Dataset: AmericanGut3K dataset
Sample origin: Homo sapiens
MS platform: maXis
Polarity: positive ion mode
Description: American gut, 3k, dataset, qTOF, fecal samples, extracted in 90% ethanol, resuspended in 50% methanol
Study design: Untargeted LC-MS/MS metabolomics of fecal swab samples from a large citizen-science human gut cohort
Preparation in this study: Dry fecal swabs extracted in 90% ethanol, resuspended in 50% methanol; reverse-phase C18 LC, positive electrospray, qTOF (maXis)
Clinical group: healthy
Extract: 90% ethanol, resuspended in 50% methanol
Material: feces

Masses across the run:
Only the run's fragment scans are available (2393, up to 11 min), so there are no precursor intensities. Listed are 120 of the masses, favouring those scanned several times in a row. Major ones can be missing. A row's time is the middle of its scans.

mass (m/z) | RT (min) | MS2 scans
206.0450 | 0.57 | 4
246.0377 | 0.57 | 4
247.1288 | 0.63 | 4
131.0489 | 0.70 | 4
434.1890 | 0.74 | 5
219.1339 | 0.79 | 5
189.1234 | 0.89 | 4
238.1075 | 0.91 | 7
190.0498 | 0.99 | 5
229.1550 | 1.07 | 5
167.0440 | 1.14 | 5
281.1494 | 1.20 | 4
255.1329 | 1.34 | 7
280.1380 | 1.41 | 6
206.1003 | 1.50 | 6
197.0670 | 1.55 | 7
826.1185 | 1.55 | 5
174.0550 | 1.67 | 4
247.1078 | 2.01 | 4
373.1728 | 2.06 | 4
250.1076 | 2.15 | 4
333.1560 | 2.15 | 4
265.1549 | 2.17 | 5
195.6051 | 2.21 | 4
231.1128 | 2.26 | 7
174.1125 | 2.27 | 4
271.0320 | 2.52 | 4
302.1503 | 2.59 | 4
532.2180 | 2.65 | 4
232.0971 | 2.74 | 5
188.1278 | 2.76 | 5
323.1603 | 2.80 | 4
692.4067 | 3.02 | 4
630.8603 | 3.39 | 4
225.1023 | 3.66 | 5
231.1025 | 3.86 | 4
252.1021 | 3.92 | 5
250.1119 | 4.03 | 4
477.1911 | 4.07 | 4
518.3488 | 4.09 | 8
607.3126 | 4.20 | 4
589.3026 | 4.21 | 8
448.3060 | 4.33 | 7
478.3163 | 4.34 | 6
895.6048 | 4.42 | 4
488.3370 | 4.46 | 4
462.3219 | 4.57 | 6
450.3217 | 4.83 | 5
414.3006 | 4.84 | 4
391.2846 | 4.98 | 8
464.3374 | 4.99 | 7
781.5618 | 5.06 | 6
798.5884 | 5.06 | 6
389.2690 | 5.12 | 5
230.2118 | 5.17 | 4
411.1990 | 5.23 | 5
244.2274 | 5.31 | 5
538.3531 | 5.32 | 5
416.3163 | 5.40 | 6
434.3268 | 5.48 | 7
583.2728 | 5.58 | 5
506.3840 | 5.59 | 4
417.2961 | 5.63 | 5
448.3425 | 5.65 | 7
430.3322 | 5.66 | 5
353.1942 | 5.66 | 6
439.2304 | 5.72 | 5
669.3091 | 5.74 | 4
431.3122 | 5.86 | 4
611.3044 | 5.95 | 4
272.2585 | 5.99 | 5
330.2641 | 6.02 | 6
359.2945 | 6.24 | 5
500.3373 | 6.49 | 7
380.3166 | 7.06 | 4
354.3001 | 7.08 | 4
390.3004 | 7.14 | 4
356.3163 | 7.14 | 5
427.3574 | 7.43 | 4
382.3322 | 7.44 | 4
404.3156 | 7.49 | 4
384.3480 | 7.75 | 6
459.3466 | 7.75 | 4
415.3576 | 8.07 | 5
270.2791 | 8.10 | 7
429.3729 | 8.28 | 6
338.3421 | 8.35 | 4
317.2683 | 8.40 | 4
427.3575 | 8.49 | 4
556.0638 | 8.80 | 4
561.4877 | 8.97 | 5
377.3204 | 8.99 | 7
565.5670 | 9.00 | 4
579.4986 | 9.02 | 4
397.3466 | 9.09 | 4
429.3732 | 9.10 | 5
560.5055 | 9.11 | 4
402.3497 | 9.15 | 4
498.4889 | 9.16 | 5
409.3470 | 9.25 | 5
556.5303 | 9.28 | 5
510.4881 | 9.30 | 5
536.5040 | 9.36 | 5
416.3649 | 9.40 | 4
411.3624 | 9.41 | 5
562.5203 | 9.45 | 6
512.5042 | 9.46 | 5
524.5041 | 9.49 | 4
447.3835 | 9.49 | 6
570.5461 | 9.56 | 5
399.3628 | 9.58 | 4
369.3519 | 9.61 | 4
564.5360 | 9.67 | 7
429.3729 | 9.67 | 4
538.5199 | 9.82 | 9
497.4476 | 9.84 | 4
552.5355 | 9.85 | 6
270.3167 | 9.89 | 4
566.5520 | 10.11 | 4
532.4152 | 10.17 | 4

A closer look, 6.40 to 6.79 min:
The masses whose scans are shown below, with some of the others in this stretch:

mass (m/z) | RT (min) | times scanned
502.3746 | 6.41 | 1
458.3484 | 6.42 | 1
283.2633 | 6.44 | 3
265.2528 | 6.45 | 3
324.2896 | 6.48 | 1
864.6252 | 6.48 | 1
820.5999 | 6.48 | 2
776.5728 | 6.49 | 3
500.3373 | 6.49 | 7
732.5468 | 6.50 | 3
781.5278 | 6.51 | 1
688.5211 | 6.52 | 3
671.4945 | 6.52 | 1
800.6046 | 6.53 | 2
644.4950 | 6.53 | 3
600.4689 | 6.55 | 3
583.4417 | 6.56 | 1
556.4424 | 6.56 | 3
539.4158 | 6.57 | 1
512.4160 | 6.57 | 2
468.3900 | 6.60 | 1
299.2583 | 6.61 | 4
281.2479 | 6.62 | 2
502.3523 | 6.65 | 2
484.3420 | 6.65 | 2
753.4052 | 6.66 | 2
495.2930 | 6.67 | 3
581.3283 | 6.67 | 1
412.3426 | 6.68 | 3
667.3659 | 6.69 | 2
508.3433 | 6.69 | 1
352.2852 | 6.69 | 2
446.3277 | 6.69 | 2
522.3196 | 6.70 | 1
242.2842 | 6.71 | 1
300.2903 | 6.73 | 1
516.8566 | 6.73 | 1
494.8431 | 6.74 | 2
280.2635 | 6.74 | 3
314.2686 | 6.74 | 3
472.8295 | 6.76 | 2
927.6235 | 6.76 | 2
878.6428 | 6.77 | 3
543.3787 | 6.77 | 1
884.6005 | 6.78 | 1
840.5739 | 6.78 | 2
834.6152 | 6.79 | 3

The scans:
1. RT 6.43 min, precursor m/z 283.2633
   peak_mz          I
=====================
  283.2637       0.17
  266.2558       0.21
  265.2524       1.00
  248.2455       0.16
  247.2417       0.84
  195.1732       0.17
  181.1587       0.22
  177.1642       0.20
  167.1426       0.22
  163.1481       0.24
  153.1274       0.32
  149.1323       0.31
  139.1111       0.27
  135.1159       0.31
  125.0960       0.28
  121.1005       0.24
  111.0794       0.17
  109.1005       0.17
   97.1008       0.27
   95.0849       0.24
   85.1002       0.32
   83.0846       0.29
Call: Composition C18H35O2+; not identified further. Estimated probability 1.00.
Peak assignments: 283.2637 precursor; 265.2524 C18H33O+ (H2O lost); 247.2417 C18H31+ (2 H2O lost); 195.1732 C13H23O+ (C5H12O lost); 181.1587 C12H21O+; 167.1426 C11H19O+; 153.1274 C10H17O+; 149.1323 C11H17+; 139.1111 C9H15O+; 135.1159 C10H15+; 125.0960 C8H13O+; 121.1005 C9H13+; 111.0794 C7H11O+; 109.1005 C8H13+; 97.1008 C7H13+; 95.0849 C7H11+; 85.1002 C6H13+; 83.0846 C6H11+

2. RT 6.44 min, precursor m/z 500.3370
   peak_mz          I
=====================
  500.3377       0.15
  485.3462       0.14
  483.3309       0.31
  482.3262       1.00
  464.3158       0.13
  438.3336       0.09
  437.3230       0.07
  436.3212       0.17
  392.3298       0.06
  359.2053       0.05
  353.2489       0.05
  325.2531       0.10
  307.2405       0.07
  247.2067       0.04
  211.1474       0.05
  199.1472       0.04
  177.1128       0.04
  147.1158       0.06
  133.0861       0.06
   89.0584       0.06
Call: Composition C30H46NO5+; not identified further. Estimated probability 0.98.
Peak assignments: 500.3377 precursor; 482.3262 C30H44NO4+ (H2O lost); 464.3158 C30H42NO3+ (2 H2O lost); 436.3212 C29H42NO2+ (CH2O2 + H2O lost); 392.3298 C28H42N+; 307.2405 C23H31+; 211.1474 C16H19+; 199.1472 C15H19+; 147.1158 C11H15+

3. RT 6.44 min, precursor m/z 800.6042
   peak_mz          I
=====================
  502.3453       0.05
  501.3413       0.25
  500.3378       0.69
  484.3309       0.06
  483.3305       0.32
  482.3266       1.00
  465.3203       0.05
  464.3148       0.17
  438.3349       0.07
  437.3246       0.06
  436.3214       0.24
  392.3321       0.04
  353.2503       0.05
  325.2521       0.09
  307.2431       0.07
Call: C48H82NO8+; most likely C48H81NO8 as [M+H]+. No structure assigned. Estimated probability 0.71.
Possible structures (probability): CCCCCCCCC=CCCCCCCCC(=O)OC1CCC2(C)C(C1)CC(O)C1C2CCC2(C)C(C(C)CCC(=O)NC(CCCC(=O)O)C(=O)O)CCC12 as [M+H]+ (in silico), p=8%; CC(CCC(=O)OC1CCC2(C)C(C1)CC(O)C1C2CC(O)C2(C)C(C(C)CCC(=O)O)CCC12)C1CCC2C3CCC4CC(O)CCC4(C)C3CC(O)C12C as [M+NH4]+, p=3%; other, p=89%
Peak assignments: 482.3266 C30H44NO4+; 438.3349 C29H44NO2+; 436.3214 C29H42NO2+; 325.2521 C23H33O+

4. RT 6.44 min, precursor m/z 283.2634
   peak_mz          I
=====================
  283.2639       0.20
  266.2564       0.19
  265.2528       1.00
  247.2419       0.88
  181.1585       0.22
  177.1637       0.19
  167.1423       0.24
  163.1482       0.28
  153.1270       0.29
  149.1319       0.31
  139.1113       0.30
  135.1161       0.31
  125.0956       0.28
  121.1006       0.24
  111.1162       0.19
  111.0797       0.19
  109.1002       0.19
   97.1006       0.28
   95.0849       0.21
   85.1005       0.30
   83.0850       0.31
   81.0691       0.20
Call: Composition C18H35O2+; not identified further. Estimated probability 1.00.
Peak assignments: 283.2639 precursor; 265.2528 C18H33O+ (H2O lost); 247.2419 C18H31+ (2 H2O lost); 181.1585 C12H21O+; 167.1423 C11H19O+; 153.1270 C10H17O+; 149.1319 C11H17+; 139.1113 C9H15O+; 135.1161 C10H15+; 125.0956 C8H13O+; 121.1006 C9H13+; 111.1162 C8H15+; 111.0797 C7H11O+; 109.1002 C8H13+; 97.1006 C7H13+; 95.0849 C7H11+; 85.1005 C6H13+; 83.0850 C6H11+; 81.0691 C6H9+

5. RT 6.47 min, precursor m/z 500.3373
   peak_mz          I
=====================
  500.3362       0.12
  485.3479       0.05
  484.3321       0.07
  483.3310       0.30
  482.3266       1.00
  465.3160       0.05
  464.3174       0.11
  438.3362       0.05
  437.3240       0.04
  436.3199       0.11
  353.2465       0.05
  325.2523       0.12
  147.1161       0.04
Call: Composition C30H46NO5+; not identified further. Estimated probability 0.98.
Peak assignments: 500.3362 precursor; 482.3266 C30H44NO4+ (H2O lost); 438.3362 C29H44NO2+ (CH2O3 lost); 436.3199 C29H42NO2+ (CH2O2 + H2O lost); 353.2465 C24H33O2+; 325.2523 C23H33O+; 147.1161 C11H15+

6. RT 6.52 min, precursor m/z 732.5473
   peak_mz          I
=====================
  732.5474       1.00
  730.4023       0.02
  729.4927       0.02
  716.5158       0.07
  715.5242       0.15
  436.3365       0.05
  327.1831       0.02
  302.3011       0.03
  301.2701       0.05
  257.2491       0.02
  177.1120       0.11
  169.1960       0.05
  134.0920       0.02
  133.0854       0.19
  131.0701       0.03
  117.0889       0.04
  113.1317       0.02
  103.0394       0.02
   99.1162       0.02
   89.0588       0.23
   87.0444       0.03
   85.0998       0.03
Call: Composition C36H78NO13+; not identified further. Estimated probability 0.97. Class: Organooxygen compounds.
Peak assignments: 732.5474 precursor; 716.5158 C35H74NO13+ (CH4 lost); 177.1120 C8H17O4+; 133.0854 C6H13O3+; 131.0701 C6H11O3+; 113.1317 C8H17+; 103.0394 C4H7O3+; 99.1162 C7H15+; 89.0588 C4H9O2+; 87.0444 C4H7O2+

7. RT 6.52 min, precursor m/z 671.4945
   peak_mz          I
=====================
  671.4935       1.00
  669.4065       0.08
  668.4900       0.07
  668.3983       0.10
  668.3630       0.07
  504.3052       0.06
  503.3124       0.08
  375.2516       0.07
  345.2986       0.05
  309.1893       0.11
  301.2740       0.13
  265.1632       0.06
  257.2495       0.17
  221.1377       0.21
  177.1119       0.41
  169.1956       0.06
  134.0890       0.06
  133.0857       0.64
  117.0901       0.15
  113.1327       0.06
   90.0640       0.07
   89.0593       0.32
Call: C34H71O12+; most likely C34H70O12 as [M+H]+. No structure assigned. Estimated probability 0.92. Class: Organooxygen compounds.
Possible structures for C34H70O12 [M+H]+ (probability): CCCCCCCCCCCCOCCOCCOCCOCCOCCOCCOCCOCCOCCOCCOCCO, p=45%; other, p=55%
Peak assignments: 671.4935 precursor; 345.2986 C20H41O4+; 309.1893 C14H29O7+; 301.2740 C18H37O3+; 265.1632 C12H25O6+; 221.1377 C10H21O5+; 177.1119 C8H17O4+; 169.1956 C12H25+; 133.0857 C6H13O3+; 117.0901 C6H13O2+; 113.1327 C8H17+; 89.0593 C4H9O2+

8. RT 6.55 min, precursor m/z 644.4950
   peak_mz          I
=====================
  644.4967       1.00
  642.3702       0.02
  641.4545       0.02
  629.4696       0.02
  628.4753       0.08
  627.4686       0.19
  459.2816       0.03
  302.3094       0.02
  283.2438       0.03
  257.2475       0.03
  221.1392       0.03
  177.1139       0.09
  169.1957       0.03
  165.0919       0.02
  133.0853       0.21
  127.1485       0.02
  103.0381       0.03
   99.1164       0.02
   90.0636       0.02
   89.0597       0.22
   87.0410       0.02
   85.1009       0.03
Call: Composition C32H70NO11+; not identified further. Estimated probability 0.98. Class: Organooxygen compounds.
Peak assignments: 644.4967 precursor; 627.4686 C32H67O11+ (NH3 lost); 257.2475 C16H33O2+; 177.1139 C11H15NO+•; 133.0853 C6H13O3+; 127.1485 C9H19+; 103.0381 C4H7O3+; 99.1164 C7H15+; 89.0597 C4H9O2+; 85.1009 C6H13+

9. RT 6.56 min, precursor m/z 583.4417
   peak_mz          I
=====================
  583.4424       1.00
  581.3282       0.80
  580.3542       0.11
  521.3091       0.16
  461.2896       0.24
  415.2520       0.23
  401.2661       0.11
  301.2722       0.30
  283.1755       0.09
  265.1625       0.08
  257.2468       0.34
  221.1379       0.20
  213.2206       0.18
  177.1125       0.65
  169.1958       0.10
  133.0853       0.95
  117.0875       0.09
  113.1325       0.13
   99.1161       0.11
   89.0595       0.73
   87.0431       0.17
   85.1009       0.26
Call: [M+H]+ of C30H62O10: Polidocanol, CCCCCCCCCCCCOCCOCCOCCOCCOCCOCCOCCOCCOCCO, or an isomer much like it. Estimated probability 0.92. Class: Organooxygen compounds.
Possible structures for C30H62O10 [M+H]+ (probability): Polidocanol, CCCCCCCCCCCCOCCOCCOCCOCCOCCOCCOCCOCCOCCO, p=48%; other, p=52%
Peak assignments: 583.4424 precursor; 415.2520 C18H39O10+; 301.2722 C18H37O3+; 283.1755 C12H27O7+; 257.2468 C16H33O2+; 221.1379 C10H21O5+; 213.2206 C14H29O+; 177.1125 C8H17O4+; 133.0853 C6H13O3+; 113.1325 C8H17+; 99.1161 C7H15+; 89.0595 C4H9O2+; 87.0431 C4H7O2+; 85.1009 C6H13+

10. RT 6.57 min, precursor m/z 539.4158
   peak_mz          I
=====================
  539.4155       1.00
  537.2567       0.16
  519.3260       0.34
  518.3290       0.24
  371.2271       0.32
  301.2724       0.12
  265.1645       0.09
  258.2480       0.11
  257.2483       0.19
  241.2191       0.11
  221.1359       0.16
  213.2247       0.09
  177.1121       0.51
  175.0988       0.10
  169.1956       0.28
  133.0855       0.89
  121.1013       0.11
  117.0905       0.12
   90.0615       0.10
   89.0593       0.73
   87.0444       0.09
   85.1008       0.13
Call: C28H59O9+; most likely C28H58O9 as [M+H]+. No structure assigned. Estimated probability 0.93. Class: Organooxygen compounds.
Possible structures for C28H58O9 [M+H]+ (probability): Octaethylene glycol monododecyl ether, CCCCCCCCCCCCOCCOCCOCCOCCOCCOCCOCCOCCO, p=50%; other, p=50%
Peak assignments: 539.4155 precursor; 371.2271 C16H35O9+; 301.2724 C18H37O3+; 265.1645 C12H25O6+; 177.1121 C8H17O4+; 169.1956 C12H25+; 133.0855 C6H13O3+; 121.1013 C9H13+; 117.0905 C6H13O2+; 89.0593 C4H9O2+; 87.0444 C4H7O2+; 85.1008 C6H13+

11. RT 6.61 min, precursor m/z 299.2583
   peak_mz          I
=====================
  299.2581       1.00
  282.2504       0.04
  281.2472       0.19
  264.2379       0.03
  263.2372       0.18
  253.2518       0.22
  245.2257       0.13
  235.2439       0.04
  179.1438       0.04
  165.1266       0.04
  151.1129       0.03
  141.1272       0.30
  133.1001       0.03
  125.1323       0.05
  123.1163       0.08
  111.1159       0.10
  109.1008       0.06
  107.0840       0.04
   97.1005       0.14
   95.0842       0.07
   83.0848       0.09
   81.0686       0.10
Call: Composition C18H35O3+; not identified further. Estimated probability 1.00. Class: Fatty Acyls.
Peak assignments: 299.2581 precursor; 281.2472 C18H33O2+ (H2O lost); 263.2372 C18H31O+ (2 H2O lost); 253.2518 C17H33O+ (CH2O2 lost); 245.2257 C18H29+ (3 H2O lost); 141.1272 C9H17O+; 133.1001 C10H13+; 125.1323 C9H17+; 123.1163 C9H15+; 111.1159 C8H15+; 109.1008 C8H13+; 97.1005 C7H13+; 83.0848 C6H11+

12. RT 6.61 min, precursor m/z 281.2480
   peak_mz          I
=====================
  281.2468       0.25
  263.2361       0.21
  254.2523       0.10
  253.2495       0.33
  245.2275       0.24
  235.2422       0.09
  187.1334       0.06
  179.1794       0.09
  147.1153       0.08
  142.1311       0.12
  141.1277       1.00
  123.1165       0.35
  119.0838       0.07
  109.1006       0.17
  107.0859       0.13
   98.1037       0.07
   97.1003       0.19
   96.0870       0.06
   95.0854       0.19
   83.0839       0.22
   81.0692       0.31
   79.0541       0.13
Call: Composition C18H33O2+; not identified further. Estimated probability 1.00.
Peak assignments: 281.2468 precursor; 263.2361 C18H31O+ (H2O lost); 235.2422 C17H31+ (CH2O2 lost); 179.1794 C13H23+; 141.1277 C9H17O+; 123.1165 C9H15+; 109.1006 C8H13+; 107.0859 C8H11+; 97.1003 C7H13+; 95.0854 C7H11+; 81.0692 C6H9+; 79.0541 C6H7+

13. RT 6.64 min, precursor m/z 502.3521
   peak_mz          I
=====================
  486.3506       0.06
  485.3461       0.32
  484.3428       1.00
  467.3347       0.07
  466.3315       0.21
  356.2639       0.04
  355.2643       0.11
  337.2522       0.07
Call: Composition C30H48NO5+; not identified further. Estimated probability 0.92.
Peak assignments: 484.3428 C30H46NO4+ (H2O lost); 466.3315 C30H44NO3+ (2 H2O lost); 337.2522 C24H33O+

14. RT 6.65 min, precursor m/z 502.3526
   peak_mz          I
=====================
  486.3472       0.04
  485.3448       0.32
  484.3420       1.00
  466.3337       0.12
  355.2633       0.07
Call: Composition C30H48NO5+; not identified further. Estimated probability 0.92.
Peak assignments: 484.3420 C30H46NO4+ (H2O lost); 355.2633 C24H35O2+

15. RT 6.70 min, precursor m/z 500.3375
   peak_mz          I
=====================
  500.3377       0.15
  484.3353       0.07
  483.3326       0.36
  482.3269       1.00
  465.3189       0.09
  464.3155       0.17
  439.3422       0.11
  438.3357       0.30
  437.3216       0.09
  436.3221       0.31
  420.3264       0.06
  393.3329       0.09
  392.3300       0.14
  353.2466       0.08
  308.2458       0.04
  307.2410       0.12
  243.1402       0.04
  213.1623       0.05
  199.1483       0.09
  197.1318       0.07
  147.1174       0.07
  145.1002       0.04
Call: Composition C30H46NO5+; not identified further. Estimated probability 0.97.
Peak assignments: 500.3377 precursor; 482.3269 C30H44NO4+ (H2O lost); 464.3155 C30H42NO3+ (2 H2O lost); 439.3422 C29H45NO2+•; 438.3357 C29H44NO2+ (CH2O3 lost); 420.3264 C29H42NO+ (CH4O4 lost); 392.3300 C28H42N+; 353.2466 C24H33O2+; 307.2410 C23H31+; 199.1483 C15H19+; 197.1318 C15H17+; 147.1174 C11H15+; 145.1002 C11H13+

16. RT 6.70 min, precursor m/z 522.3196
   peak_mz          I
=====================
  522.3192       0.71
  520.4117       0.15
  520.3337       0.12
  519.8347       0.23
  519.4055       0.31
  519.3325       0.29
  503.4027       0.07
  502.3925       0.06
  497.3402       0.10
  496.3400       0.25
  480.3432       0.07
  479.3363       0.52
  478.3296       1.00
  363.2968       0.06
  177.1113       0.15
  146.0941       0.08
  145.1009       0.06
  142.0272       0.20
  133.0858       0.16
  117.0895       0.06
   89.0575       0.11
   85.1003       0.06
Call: Ion formula probably C30H45NNaO5+. Another ion of the same compound would help confirm this.

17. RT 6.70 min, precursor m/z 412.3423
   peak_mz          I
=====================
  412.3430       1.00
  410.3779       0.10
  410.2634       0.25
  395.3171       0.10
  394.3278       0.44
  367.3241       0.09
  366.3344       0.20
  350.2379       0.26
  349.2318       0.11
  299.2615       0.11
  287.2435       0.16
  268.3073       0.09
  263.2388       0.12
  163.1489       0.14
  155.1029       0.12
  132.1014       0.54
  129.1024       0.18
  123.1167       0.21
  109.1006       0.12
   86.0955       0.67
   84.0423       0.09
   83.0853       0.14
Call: Composition C24H46NO4+; not identified further.

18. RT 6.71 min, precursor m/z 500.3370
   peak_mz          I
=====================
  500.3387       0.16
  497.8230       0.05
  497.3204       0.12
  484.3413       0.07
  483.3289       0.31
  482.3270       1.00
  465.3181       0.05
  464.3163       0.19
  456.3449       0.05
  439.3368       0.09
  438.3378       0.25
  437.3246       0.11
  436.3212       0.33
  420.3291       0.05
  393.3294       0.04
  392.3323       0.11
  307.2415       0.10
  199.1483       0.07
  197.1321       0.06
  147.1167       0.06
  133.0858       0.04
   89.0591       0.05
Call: Composition C30H46NO5+; not identified further. Estimated probability 0.97.
Peak assignments: 500.3387 precursor; 482.3270 C30H44NO4+ (H2O lost); 464.3163 C30H42NO3+ (2 H2O lost); 456.3449 C29H46NO3+ (CO2 lost); 436.3212 C29H42NO2+ (CH2O2 + H2O lost); 307.2415 C23H31+; 199.1483 C15H19+; 197.1321 C15H17+; 147.1167 C11H15+

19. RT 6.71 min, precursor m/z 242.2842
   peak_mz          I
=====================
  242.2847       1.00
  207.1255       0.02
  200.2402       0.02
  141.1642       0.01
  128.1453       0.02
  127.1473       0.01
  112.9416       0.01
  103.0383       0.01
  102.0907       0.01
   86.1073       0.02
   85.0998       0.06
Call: Composition C16H36N+; not identified further.

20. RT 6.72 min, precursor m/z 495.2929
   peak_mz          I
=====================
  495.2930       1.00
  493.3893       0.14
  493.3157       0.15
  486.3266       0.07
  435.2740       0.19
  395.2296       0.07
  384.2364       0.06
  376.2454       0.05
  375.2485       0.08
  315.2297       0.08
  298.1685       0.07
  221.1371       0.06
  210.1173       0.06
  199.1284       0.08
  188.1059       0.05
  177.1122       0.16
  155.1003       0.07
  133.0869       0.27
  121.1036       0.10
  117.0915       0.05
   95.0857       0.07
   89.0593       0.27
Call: Ion formula probably C25H44NaO8+.

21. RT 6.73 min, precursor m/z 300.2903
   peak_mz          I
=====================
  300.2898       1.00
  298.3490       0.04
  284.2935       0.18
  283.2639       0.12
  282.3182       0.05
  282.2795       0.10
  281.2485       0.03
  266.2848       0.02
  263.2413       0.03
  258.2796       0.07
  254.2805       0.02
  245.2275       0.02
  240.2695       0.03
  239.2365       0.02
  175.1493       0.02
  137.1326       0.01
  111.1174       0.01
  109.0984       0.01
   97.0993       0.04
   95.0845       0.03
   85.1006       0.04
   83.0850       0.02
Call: Composition C18H38NO2+; not identified further.

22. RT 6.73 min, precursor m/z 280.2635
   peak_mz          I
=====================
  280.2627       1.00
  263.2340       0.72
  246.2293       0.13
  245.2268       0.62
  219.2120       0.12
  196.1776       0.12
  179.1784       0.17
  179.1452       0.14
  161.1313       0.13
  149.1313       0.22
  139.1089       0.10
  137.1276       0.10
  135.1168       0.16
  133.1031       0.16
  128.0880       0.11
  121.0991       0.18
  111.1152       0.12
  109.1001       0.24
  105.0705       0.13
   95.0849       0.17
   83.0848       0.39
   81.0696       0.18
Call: Ion formula probably C18H34NO+.

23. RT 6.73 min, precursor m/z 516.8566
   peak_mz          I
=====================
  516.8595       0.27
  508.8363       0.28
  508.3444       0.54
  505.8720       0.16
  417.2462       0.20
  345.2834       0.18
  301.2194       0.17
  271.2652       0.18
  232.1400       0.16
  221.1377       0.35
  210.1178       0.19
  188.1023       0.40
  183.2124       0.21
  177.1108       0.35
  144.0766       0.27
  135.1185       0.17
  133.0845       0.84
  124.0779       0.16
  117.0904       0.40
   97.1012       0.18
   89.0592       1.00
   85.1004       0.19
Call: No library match. No confident formula. Fragments with one fitting formula: 144.0766 C5H10N3O2+, 117.0904 C6H13O2+, 97.1012 C7H13+, 89.0592 C4H9O2+, 85.1004 C6H13+. Commonly read as 89.0592 (polyethylene glycol unit), though other structures fit.

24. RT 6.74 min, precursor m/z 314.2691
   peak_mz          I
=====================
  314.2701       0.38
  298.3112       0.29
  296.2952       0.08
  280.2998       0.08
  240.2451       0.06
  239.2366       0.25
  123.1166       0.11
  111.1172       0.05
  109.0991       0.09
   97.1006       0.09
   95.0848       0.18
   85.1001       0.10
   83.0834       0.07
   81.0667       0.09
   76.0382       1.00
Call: Tentatively N-palmitoylglycine, CCCCCCCCCCCCCCCC(=O)NCC(=O)O or a related isomer (C18H35NO3, [M+H]+). Estimated probability 0.52. Class: Carboxylic acids and derivatives. A better scan would help confirm this.
Peak assignments: 314.2701 precursor; 239.2366 C16H31O+ (C2H5NO2 lost); 123.1166 C9H15+; 111.1172 C8H15+; 97.1006 C7H13+; 95.0848 C7H11+; 85.1001 C6H13+; 76.0382 C2H6NO2+

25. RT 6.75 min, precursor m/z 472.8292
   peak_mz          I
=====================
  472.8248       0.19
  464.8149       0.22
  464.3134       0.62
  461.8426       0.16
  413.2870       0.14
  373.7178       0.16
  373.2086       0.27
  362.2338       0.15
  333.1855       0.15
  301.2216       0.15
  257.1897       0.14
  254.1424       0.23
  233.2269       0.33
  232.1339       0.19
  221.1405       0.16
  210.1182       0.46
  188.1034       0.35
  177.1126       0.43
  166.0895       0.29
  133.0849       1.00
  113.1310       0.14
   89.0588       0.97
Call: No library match. No confident formula.

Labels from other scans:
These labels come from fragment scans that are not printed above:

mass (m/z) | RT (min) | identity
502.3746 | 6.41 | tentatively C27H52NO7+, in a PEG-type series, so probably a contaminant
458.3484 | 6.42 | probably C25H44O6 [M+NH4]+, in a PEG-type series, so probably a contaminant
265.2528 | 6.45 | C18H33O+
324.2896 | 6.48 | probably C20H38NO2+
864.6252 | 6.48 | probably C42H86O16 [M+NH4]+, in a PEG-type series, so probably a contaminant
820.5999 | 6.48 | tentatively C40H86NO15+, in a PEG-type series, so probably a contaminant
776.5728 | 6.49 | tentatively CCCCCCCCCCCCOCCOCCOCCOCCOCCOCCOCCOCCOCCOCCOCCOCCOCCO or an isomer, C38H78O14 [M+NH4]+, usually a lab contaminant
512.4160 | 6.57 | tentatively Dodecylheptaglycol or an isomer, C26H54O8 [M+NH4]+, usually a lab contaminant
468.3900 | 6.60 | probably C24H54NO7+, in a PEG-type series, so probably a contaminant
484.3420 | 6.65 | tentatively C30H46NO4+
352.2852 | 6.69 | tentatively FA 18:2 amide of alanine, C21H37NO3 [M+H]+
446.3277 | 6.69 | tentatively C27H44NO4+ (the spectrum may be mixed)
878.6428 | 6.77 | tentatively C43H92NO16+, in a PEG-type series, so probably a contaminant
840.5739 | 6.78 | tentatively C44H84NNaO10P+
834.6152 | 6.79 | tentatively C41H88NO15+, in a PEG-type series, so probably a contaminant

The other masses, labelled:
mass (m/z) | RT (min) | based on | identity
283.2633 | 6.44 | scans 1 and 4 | C18H35O2+
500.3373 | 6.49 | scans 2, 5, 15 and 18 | C30H46NO5+
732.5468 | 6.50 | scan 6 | C36H78NO13+, in a PEG-type series, so probably a contaminant
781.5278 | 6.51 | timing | probably [M+Na]+ of the molecule that gives 776.5728 (C38H78O14), usually a lab contaminant
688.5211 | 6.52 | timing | probably [M+NH4]+ of the molecule that gives 671.4945 (C34H70O12)
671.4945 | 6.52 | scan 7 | probably C34H70O12 [M+H]+
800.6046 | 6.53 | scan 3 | probably C48H81NO8 [M+H]+
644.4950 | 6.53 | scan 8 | C32H70NO11+, in a PEG-type series, so probably a contaminant
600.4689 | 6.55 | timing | probably [M+NH4]+ of the molecule that gives 583.4417 (Polidocanol or an isomer), usually a lab contaminant
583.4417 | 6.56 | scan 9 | Polidocanol or an isomer, C30H62O10 [M+H]+, usually a lab contaminant
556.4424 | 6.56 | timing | probably [M+NH4]+ of the molecule that gives 539.4158 (C28H58O9)
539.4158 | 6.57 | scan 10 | probably C28H58O9 [M+H]+
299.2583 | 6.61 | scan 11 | C18H35O3+
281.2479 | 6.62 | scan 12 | C18H33O2+
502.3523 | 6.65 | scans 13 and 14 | C30H48NO5+
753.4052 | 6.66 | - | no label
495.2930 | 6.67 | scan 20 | tentatively C25H44NaO8+
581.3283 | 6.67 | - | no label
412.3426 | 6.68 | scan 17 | probably C24H46NO4+
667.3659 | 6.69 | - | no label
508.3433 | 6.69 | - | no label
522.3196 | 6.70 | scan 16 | tentatively C30H45NNaO5+
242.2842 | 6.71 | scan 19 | probably C16H36N+
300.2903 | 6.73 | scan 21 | probably C18H38NO2+
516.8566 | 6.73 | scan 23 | no label
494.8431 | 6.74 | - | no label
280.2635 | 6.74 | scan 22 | tentatively C18H34NO+
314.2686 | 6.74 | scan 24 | tentatively N-palmitoylglycine or an isomer, C18H35NO3 [M+H]+
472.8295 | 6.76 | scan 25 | no label
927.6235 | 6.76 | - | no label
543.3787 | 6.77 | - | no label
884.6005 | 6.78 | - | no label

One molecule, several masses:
- At 6.49 min, 2 masses probably come from one molecule, tentatively CCCCCCCCCCCCOCCOCCOCCOCCOCCOCCOCCOCCOCCOCCOCCOCCOCCO or an isomer (C38H78O14), usually a lab contaminant: 776.5728 [M+NH4]+ and 781.5278 [M+Na]+.
- At 6.52 min, 2 masses probably come from one molecule, C34H70O12: 671.4945 [M+H]+ and 688.5211 [M+NH4]+.
- At 6.56 min, 2 masses probably come from one molecule, Polidocanol or an isomer (C30H62O10), usually a lab contaminant: 583.4417 [M+H]+ and 600.4689 [M+NH4]+.
- At 6.57 min, 2 masses probably come from one molecule, C28H58O9: 539.4158 [M+H]+ and 556.4424 [M+NH4]+.